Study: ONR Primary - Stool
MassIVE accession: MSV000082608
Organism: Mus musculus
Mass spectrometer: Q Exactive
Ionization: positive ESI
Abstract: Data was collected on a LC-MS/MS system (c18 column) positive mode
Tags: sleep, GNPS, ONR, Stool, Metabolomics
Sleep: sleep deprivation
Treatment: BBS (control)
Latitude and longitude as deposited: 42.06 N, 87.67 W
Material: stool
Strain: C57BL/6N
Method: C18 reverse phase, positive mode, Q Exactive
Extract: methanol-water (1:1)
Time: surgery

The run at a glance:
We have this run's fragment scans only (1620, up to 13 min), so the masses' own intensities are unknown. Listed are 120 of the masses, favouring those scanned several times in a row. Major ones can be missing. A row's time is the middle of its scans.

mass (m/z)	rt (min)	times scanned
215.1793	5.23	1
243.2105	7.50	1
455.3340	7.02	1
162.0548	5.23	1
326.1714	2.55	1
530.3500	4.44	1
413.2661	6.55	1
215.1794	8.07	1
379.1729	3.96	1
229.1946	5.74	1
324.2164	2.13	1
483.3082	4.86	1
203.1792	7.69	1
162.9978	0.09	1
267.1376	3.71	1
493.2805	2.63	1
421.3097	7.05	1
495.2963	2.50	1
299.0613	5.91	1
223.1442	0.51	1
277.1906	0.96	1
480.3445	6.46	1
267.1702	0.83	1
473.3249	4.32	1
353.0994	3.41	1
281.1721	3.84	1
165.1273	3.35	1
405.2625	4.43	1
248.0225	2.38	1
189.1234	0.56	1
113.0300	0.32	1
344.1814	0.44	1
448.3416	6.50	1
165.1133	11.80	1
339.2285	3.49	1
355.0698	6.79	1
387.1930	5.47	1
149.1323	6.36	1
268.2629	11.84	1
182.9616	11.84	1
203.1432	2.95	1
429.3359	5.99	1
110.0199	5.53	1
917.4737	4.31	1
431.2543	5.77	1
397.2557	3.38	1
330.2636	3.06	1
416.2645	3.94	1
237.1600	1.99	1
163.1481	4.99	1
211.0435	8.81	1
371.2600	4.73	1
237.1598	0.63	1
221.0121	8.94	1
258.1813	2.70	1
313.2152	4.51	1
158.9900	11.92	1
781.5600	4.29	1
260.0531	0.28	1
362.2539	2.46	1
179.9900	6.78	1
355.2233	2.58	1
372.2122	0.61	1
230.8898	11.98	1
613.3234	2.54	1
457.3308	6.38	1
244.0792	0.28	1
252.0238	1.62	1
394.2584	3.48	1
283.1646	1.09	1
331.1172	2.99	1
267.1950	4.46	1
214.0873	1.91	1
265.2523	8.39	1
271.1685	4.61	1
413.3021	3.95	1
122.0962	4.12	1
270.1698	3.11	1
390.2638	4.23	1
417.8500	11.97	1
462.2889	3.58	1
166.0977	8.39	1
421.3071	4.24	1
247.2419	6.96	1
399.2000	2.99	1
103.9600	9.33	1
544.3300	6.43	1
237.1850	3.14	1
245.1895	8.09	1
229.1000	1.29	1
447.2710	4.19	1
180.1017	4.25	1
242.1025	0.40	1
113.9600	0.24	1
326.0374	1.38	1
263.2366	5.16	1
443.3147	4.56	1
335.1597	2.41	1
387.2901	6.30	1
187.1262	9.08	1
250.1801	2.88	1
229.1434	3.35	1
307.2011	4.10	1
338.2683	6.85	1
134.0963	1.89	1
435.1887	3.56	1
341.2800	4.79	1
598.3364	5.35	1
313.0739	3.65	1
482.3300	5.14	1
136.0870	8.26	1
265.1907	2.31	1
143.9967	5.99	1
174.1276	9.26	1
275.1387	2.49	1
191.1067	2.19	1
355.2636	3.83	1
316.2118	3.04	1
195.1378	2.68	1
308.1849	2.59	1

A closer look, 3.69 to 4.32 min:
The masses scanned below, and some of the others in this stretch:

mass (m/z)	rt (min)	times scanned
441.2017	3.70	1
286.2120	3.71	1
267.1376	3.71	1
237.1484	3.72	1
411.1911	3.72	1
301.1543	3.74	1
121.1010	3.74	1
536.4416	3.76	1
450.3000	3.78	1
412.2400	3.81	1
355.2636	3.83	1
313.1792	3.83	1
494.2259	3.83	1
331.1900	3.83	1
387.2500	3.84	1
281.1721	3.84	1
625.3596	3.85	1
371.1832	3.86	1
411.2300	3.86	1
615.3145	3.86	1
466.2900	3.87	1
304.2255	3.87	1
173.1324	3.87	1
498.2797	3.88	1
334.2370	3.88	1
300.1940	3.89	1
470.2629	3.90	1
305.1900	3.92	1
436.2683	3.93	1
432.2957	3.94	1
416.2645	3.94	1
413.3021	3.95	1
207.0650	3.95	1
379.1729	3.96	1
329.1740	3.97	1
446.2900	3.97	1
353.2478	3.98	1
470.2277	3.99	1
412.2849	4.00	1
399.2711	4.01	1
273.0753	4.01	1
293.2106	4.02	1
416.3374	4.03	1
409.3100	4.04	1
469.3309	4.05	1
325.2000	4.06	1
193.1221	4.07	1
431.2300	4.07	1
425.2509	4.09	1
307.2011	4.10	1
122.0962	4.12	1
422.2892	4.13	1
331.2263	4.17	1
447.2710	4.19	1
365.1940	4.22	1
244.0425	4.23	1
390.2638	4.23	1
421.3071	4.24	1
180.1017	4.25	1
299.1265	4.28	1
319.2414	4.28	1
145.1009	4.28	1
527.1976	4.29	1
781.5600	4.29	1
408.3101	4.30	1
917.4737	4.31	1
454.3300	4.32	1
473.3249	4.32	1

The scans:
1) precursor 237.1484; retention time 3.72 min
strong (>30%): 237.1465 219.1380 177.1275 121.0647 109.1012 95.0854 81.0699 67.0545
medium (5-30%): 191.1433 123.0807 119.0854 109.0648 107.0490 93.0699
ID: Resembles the [M+H-2H2O]+ spectrum of FA 18:2;O3 (m/z 293.2111); the precursor differs by -C4H8. That gives C14H21O3+. The formula is firmer than the structure.
Annotated peaks:
  m/z 67.0545 C5H7+
  m/z 81.0699 C6H9+
  m/z 93.0699 C7H9+
  m/z 95.0854 C7H11+
  m/z 107.0490 C7H7O+
  m/z 109.0648 C7H9O+
  m/z 109.1012 C8H13+
  m/z 119.0854 C9H11+
  m/z 121.0647 C8H9O+
  m/z 123.0807 C8H11O+
  m/z 191.1433 C13H19O+ (CH2O2 lost)
  m/z 219.1380 C14H19O2+ (H2O lost)
  m/z 237.1465 C14H21O3+ precursor

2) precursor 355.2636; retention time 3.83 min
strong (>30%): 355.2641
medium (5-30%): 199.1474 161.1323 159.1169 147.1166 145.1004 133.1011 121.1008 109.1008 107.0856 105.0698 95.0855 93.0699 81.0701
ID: Fragments with one fitting formula: 161.1323 C12H17+, 159.1169 C12H15+, 147.1166 C11H15+, 145.1004 C11H13+, 133.1011 C10H13+, 121.1008 C9H13+, 109.1008 C8H13+, 107.0856 C8H11+, 105.0698 C8H9+, 95.0855 C7H11+, 93.0699 C7H9+, 81.0701 C6H9+.

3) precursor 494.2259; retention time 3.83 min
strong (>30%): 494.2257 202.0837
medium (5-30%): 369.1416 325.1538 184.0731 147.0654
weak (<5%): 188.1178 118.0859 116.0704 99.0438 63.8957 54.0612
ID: Fragments with one fitting formula: 147.0654 C6H11O4+. Tentative formulas, best first: C25H33N3NaO6+ 0.18.

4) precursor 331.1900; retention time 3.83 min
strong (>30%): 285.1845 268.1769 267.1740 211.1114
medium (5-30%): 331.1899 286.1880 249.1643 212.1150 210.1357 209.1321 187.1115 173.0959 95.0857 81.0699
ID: [M+H]+ of C20H26O4; a weak lead is 15-Hydroxy-7-oxodehydroabietic acid, CC(C)(O)c1ccc2c(c1)C(=O)CC1C(C)(C(=O)O)CCCC21C or something close to it. Confidence 0.66. Likely class: Prenol lipids.
Annotated peaks:
  m/z 81.0699 C6H9+
  m/z 95.0857 C7H11+
  m/z 173.0959 C12H13O+
  m/z 187.1115 C13H15O+
  m/z 209.1321 C16H17+
  m/z 211.1114 C15H15O+
  m/z 249.1643 C19H21+
  m/z 267.1740 C19H23O+ (CH2O2 + H2O lost)
  m/z 285.1845 C19H25O2+ (CH2O2 lost)
  m/z 331.1899 C20H27O4+ precursor
Ranked candidates for C20H26O4 [M+H]+:
  15-Hydroxy-7-oxodehydroabietic acid, CC(C)(O)c1ccc2c(c1)C(=O)CC1C(C)(C(=O)O)CCCC21C, p=0.24
  C=C(CO)c1ccc2c(c1)C(O)CC1C(C)(C(=O)O)CCCC21C, p=0.12
  other, p=0.64

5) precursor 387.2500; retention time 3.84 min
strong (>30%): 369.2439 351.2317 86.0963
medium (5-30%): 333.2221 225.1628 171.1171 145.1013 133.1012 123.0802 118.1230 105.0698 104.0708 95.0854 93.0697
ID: Fragments with one fitting formula: 171.1171 C13H15+, 145.1013 C11H13+, 133.1012 C10H13+, 123.0802 C8H11O+, 118.1230 C6H16NO+, 105.0698 C8H9+, 104.0708 C4H10NO2+, 95.0854 C7H11+, 93.0697 C7H9+, 86.0963 C5H12N+. Often a marker: 86.0963 (leucine or isoleucine immonium); isomers are possible.

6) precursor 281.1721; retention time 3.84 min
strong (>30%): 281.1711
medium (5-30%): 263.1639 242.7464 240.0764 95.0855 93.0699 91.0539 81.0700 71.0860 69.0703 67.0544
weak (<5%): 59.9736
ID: Tentative composition C14H26NaO4+. Confidence 0.62.
Annotated peaks:
  m/z 67.0544 C5H7+
  m/z 69.0703 C5H9+
  m/z 71.0860 C5H11+
  m/z 81.0700 C6H9+
  m/z 91.0539 C7H7+
  m/z 93.0699 C7H9+
  m/z 95.0855 C7H11+
  m/z 281.1711 C14H26NaO4+ precursor
Ranked candidates for C14H26O4 [M+Na]+:
  Tetradecanedioic acid, O=C(O)CCCCCCCCCCCCC(=O)O, p=0.31
  other, p=0.69

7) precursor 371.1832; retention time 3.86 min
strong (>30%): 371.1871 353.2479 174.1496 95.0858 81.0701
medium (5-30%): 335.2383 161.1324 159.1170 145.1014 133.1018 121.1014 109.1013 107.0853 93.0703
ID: Fragments with one fitting formula: 161.1324 C12H17+, 159.1170 C12H15+, 145.1014 C11H13+, 133.1018 C10H13+, 121.1014 C9H13+, 109.1013 C8H13+, 107.0853 C8H11+, 95.0858 C7H11+, 93.0703 C7H9+, 81.0701 C6H9+.

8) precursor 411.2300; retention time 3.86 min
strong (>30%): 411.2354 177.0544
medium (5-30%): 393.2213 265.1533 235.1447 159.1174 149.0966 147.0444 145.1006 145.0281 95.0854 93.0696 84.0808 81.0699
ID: Fragments with one fitting formula: 159.1174 C12H15+, 149.0966 C10H13O+, 145.1006 C11H13+, 95.0854 C7H11+, 93.0696 C7H9+, 84.0808 C5H10N+, 81.0699 C6H9+. Tentative formulas, best first: C21H35N2O4S+ 0.23.

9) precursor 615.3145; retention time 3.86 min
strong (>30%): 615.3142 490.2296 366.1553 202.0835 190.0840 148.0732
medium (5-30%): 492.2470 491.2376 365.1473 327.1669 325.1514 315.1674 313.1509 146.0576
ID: Tentatively Urobilinogen, CCC1=C(C)C(Cc2[nH]c(Cc3[nH]c(CC4NC(=O)C(C)=C4CC)c(C)c3CCC(=O)O)c(CCC(=O)O)c2C)NC1=O (C33H44N4O6, [M+Na]+). Confidence 0.64. Likely class: Tetrapyrroles and derivatives.
Annotated peaks:
  m/z 146.0576 C7H9NNaO+
  m/z 148.0732 C7H11NNaO+
  m/z 190.0840 C9H13NNaO2+
  m/z 202.0835 C10H13NNaO2+
  m/z 365.1473 C19H22N2NaO4+
  m/z 366.1553 C19H23N2NaO4+•
  m/z 490.2296 C26H33N3NaO5+
  m/z 491.2376 C26H34N3NaO5+•
  m/z 615.3142 C33H44N4NaO6+ precursor
Ranked candidates for C33H44N4O6 [M+Na]+:
  Urobilinogen, CCC1=C(C)C(Cc2[nH]c(Cc3[nH]c(CC4NC(=O)C(C)=C4CC)c(C)c3CCC(=O)O)c(CCC(=O)O)c2C)NC1=O, p=0.64
  CCC1=C(C)C(Cc2[nH]c(Cc3[nH]c(CC4NC(=O)C(CC)=C4C)c(C)c3CCC(=O)O)c(CCC(=O)O)c2C)NC1=O, p=0.04
  other, p=0.32

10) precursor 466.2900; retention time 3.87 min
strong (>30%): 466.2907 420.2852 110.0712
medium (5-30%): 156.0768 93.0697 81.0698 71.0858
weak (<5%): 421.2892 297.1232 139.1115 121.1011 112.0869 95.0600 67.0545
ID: Tentative composition C24H40N3O6+. Confidence 0.64.
Annotated peaks:
  m/z 67.0545 C5H7+
  m/z 71.0858 C5H11+
  m/z 81.0698 C6H9+
  m/z 93.0697 C7H9+
  m/z 95.0600 C5H7N2+
  m/z 110.0712 C5H8N3+
  m/z 112.0869 C5H10N3+
  m/z 121.1011 C9H13+
  m/z 139.1115 C9H15O+
  m/z 156.0768 C6H10N3O2+
  m/z 420.2852 C23H38N3O4+ (CH2O2 lost)
  m/z 466.2907 C24H40N3O6+ precursor

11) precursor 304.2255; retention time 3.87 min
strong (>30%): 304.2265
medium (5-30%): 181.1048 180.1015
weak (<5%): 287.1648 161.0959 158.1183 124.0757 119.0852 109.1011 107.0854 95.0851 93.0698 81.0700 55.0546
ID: Tentative composition C19H30NO2+. Confidence 0.79.
Annotated peaks:
  m/z 55.0546 C4H7+
  m/z 81.0700 C6H9+
  m/z 93.0698 C7H9+
  m/z 95.0851 C7H11+
  m/z 107.0854 C8H11+
  m/z 109.1011 C8H13+
  m/z 119.0852 C9H11+
  m/z 124.0757 C7H10NO+
  m/z 158.1183 C8H16NO2+
  m/z 161.0959 C11H13O+
  m/z 180.1015 C10H14NO2+
  m/z 304.2265 C19H30NO2+ precursor

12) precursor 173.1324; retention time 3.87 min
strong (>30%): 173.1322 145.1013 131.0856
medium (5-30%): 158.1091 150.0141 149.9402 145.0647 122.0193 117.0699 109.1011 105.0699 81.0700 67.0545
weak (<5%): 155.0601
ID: Ion formula C13H17+; adduct and structure open. A better scan would help confirm this. Confidence 0.97.
Annotated peaks:
  m/z 67.0545 C5H7+
  m/z 81.0700 C6H9+ (C7H8 lost)
  m/z 105.0699 C8H9+ (C5H8 lost)
  m/z 109.1011 C8H13+ (C5H4 lost)
  m/z 117.0699 C9H9+ (C4H8 lost)
  m/z 131.0856 C10H11+ (C3H6 lost)
  m/z 145.1013 C11H13+ (C2H4 lost)
  m/z 158.1091 C12H14+•
  m/z 173.1322 C13H17+ precursor

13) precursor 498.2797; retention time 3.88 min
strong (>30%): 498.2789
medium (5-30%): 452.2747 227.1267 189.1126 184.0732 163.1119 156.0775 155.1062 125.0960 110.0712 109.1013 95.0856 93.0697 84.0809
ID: Neutral losses: CH2O2 to 452.2747. Fragments with one fitting formula: 163.1119 C11H15O+, 125.0960 C8H13O+, 110.0712 C5H8N3+, 109.1013 C8H13+, 95.0856 C7H11+, 93.0697 C7H9+, 84.0809 C5H10N+. Often a marker: 110.0712 (histidine immonium), 84.0809 (lysine or pipecolate immonium); isomers are possible. Tentative formulas, best first: C24H40N3O8+ 0.29.

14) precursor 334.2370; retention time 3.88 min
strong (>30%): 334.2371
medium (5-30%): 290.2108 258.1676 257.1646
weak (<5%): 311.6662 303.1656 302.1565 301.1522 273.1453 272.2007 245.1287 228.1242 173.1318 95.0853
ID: Tentative composition C20H32NO3+. A better scan would help confirm this.

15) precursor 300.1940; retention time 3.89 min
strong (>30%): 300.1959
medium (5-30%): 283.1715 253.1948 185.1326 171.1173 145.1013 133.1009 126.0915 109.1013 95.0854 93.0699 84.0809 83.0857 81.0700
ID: Tentative composition C19H26NO2+. A better scan would help confirm this. Confidence 0.66.
Annotated peaks:
  m/z 81.0700 C6H9+
  m/z 83.0857 C6H11+
  m/z 84.0809 C5H10N+
  m/z 93.0699 C7H9+
  m/z 95.0854 C7H11+
  m/z 109.1013 C8H13+
  m/z 126.0915 C7H12NO+
  m/z 133.1009 C10H13+
  m/z 145.1013 C11H13+
  m/z 171.1173 C13H15+
  m/z 185.1326 C14H17+
  m/z 300.1959 C19H26NO2+ precursor

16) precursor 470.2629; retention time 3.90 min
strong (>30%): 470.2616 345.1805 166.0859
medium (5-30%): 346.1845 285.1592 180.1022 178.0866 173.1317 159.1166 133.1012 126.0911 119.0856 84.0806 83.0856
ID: Fragments with one fitting formula: 173.1317 C13H17+, 159.1166 C12H15+, 133.1012 C10H13+, 126.0911 C7H12NO+, 119.0856 C9H11+, 84.0806 C5H10N+, 83.0856 C6H11+.

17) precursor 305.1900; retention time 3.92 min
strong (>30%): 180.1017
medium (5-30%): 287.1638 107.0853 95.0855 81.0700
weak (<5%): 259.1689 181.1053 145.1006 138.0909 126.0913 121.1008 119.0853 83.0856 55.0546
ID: Fragments with one fitting formula: 107.0853 C8H11+, 95.0855 C7H11+, 81.0700 C6H9+.

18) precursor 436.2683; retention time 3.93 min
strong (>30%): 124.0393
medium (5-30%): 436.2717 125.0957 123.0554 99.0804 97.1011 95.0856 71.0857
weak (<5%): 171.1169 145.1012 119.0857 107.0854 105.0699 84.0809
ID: Tentative formulas, best first: C24H38NO6+ 0.54. If C24H38NO6+: fragment formulas: 145.1012 C11H13+, 125.0957 C8H13O+, 107.0854 C8H11+, 99.0804 C6H11O+, 97.1011 C7H13+, 95.0856 C7H11+, 71.0857 C5H11+.

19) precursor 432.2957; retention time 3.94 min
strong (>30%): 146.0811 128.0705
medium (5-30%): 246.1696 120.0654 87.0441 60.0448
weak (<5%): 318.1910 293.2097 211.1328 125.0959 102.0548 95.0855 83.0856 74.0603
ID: Tentative composition C22H42NO7+. A better scan would help confirm this. Confidence 0.74.
Annotated peaks:
  m/z 60.0448 C2H6NO+
  m/z 87.0441 C4H7O2+
  m/z 120.0654 C4H10NO3+
  m/z 125.0959 C8H13O+
  m/z 128.0705 C6H10NO2+
  m/z 146.0811 C6H12NO3+
  m/z 246.1696 C12H24NO4+

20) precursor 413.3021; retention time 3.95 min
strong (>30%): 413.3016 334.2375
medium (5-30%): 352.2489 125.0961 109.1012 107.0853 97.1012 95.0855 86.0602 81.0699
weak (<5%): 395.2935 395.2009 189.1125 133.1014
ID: Tentative composition C22H41N2O5+. A better scan would help confirm this. Confidence 0.76.
Annotated peaks:
  m/z 81.0699 C6H9+
  m/z 86.0602 C4H8NO+
  m/z 95.0855 C7H11+
  m/z 97.1012 C7H13+
  m/z 107.0853 C8H11+
  m/z 109.1012 C8H13+
  m/z 125.0961 C8H13O+
  m/z 133.1014 C10H13+
  m/z 189.1125 C9H17O4+
  m/z 334.2375 C20H32NO3+
  m/z 352.2489 C20H34NO4+ (C2H7NO lost)
  m/z 413.3016 C22H41N2O5+ precursor

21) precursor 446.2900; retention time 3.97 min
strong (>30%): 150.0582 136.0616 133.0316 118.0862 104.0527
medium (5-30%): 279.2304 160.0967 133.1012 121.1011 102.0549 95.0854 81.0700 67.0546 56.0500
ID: Fragments with one fitting formula: 160.0967 C7H14NO3+, 136.0616 C5H6N5+, 133.1012 C10H13+, 121.1011 C9H13+, 118.0862 C5H12NO2+, 102.0549 C4H8NO2+, 95.0854 C7H11+, 81.0700 C6H9+, 67.0546 C5H7+, 56.0500 C3H6N+. Often a marker: 136.0616 (protonated adenine); isomers are possible.

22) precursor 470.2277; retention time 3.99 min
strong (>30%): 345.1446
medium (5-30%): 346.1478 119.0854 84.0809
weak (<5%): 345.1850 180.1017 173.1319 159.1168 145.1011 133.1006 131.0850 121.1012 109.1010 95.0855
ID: Fragments with one fitting formula: 119.0854 C9H11+, 84.0809 C5H10N+. Tentative formulas, best first: C25H32N3O6+ 0.49.

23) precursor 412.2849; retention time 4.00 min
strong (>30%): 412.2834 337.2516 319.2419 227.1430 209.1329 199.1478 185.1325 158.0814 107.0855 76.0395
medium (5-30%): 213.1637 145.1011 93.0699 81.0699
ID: Likely formula C26H41NO5 ([M+H-2H2O]+, ion C26H38NO3+). Confidence 0.88. Likely class: Steroids and steroid derivatives.
Annotated peaks:
  m/z 76.0395 C2H6NO2+
  m/z 81.0699 C6H9+
  m/z 93.0699 C7H9+
  m/z 107.0855 C8H11+
  m/z 145.1011 C11H13+
  m/z 158.0814 C7H12NO3+
  m/z 185.1325 C14H17+
  m/z 199.1478 C15H19+
  m/z 209.1329 C16H17+
  m/z 213.1637 C16H21+
  m/z 227.1430 C16H19O+
  m/z 319.2419 C24H31+ (C2H7NO3 lost)
  m/z 337.2516 C24H33O+ (C2H5NO2 lost)
  m/z 412.2834 C26H38NO3+ precursor

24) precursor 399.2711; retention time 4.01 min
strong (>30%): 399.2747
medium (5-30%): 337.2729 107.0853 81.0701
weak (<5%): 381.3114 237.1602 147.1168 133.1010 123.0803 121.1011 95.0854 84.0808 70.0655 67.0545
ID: Fragments with one fitting formula: 147.1168 C11H15+, 133.1010 C10H13+, 123.0803 C8H11O+, 121.1011 C9H13+, 107.0853 C8H11+, 95.0854 C7H11+, 84.0808 C5H10N+, 81.0701 C6H9+, 70.0655 C4H8N+, 67.0545 C5H7+. Often a marker: 84.0808 (lysine or pipecolate immonium), 70.0655 (proline immonium); isomers are possible.

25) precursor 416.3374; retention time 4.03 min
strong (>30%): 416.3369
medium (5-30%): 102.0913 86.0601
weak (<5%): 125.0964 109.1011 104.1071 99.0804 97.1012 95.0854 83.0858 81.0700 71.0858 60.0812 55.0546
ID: Tentative composition C23H46NO5+. Confidence 0.85.
Annotated peaks:
  m/z 55.0546 C4H7+
  m/z 60.0812 C3H10N+
  m/z 71.0858 C5H11+
  m/z 81.0700 C6H9+
  m/z 83.0858 C6H11+
  m/z 86.0601 C4H8NO+
  m/z 95.0854 C7H11+
  m/z 97.1012 C7H13+
  m/z 99.0804 C6H11O+
  m/z 102.0913 C5H12NO+
  m/z 104.1071 C5H14NO+
  m/z 109.1011 C8H13+
  m/z 125.0964 C8H13O+
  m/z 416.3369 C23H46NO5+ precursor

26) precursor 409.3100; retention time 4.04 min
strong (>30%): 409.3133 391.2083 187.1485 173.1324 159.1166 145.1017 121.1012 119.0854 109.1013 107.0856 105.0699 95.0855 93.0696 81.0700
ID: Fragments with one fitting formula: 173.1324 C13H17+, 159.1166 C12H15+, 145.1017 C11H13+, 121.1012 C9H13+, 119.0854 C9H11+, 109.1013 C8H13+, 107.0856 C8H11+, 105.0699 C8H9+, 95.0855 C7H11+, 93.0696 C7H9+, 81.0700 C6H9+.

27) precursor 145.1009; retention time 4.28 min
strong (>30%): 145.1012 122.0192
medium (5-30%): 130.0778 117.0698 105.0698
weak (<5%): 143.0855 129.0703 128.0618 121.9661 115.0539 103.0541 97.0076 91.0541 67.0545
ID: Ion formula C11H13+; adduct and structure open. Confidence 1.00.
Annotated peaks:
  m/z 91.0541 C7H7+ (C4H6 lost)
  m/z 103.0541 C8H7+ (C3H6 lost)
  m/z 105.0698 C8H9+ (C3H4 lost)
  m/z 115.0539 C9H7+ (C2H6 lost)
  m/z 117.0698 C9H9+ (C2H4 lost)
  m/z 129.0703 C10H9+ (CH4 lost)
  m/z 130.0778 C10H10+•
  m/z 145.1012 C11H13+ precursor
Ranked candidates for C11H14O [M+H-H2O]+:
  4-methyl-1,2,3,4-tetrahydronaphthalen-1-ol, CC1CCC(O)c2ccccc21, p=0.04
  1-methyl-3,4-dihydro-2H-naphthalen-1-ol, CC1(O)CCCc2ccccc21, p=0.04
  2,2-dimethyl-1,3-dihydroinden-1-ol, CC1(C)Cc2ccccc2C1O, p=0.03
  other, p=0.89

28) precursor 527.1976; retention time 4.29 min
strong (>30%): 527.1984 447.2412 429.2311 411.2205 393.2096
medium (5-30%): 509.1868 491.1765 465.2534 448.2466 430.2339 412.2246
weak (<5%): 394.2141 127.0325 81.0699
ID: Neutral losses: H2O to 509.1868, SO3 to 447.2412.

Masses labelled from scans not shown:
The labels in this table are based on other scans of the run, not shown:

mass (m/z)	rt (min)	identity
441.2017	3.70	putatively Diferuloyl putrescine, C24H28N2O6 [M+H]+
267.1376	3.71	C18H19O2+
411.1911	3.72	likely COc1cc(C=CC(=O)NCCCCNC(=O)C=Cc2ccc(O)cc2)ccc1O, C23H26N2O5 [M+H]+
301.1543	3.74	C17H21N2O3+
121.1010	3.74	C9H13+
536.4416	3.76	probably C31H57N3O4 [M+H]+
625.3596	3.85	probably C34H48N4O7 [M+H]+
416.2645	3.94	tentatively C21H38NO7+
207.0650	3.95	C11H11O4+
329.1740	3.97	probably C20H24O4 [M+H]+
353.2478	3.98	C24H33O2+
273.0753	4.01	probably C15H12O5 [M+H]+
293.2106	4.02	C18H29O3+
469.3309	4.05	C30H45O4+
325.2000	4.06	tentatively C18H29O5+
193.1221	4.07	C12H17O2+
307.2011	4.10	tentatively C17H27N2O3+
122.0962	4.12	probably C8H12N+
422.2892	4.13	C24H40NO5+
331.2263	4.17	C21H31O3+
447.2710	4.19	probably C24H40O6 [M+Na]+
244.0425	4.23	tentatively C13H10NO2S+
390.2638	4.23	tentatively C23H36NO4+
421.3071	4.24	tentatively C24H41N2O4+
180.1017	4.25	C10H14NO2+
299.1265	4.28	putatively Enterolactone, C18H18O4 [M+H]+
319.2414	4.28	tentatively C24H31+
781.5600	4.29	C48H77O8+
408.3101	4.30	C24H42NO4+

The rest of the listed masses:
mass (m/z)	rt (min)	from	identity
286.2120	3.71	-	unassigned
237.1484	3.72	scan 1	C14H21O3+
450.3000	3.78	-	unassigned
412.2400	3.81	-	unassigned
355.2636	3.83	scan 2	unassigned
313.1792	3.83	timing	probably [M+H-H2O]+ of the molecule that gives 331.1900 (tentatively 15-Hydroxy-7-oxodehydroabietic acid or an isomer)
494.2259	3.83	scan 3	unassigned
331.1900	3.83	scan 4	tentatively 15-Hydroxy-7-oxodehydroabietic acid or an isomer, C20H26O4 [M+H]+
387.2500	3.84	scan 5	unassigned
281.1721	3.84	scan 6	tentatively C14H26NaO4+
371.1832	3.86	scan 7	unassigned
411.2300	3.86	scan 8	unassigned
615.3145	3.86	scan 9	tentatively Urobilinogen, C33H44N4O6 [M+Na]+
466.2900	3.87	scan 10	tentatively C24H40N3O6+
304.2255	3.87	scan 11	tentatively C19H30NO2+
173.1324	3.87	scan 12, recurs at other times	probably C13H17+ (perhaps background, or a peak's tail)
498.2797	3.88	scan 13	unassigned
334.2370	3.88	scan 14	tentatively C20H32NO3+
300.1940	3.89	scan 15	tentatively C19H26NO2+
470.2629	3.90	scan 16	unassigned
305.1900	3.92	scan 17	unassigned
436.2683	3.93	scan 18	unassigned
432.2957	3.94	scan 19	tentatively C22H42NO7+
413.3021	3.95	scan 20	tentatively C22H41N2O5+
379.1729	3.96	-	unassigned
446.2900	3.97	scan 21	unassigned
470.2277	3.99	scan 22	unassigned
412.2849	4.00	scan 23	probably C26H41NO5 [M+H-2H2O]+
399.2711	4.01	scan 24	unassigned
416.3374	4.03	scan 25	tentatively C23H46NO5+
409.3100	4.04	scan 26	unassigned
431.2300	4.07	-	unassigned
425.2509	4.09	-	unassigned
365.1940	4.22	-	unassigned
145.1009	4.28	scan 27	C11H13+
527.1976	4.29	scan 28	unassigned
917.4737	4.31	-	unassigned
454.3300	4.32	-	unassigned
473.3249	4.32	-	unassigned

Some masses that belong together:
- At 3.83 min, 2 masses probably come from one molecule, tentatively 15-Hydroxy-7-oxodehydroabietic acid or an isomer (C20H26O4): 331.1900 [M+H]+ and 313.1792 [M+H-H2O]+.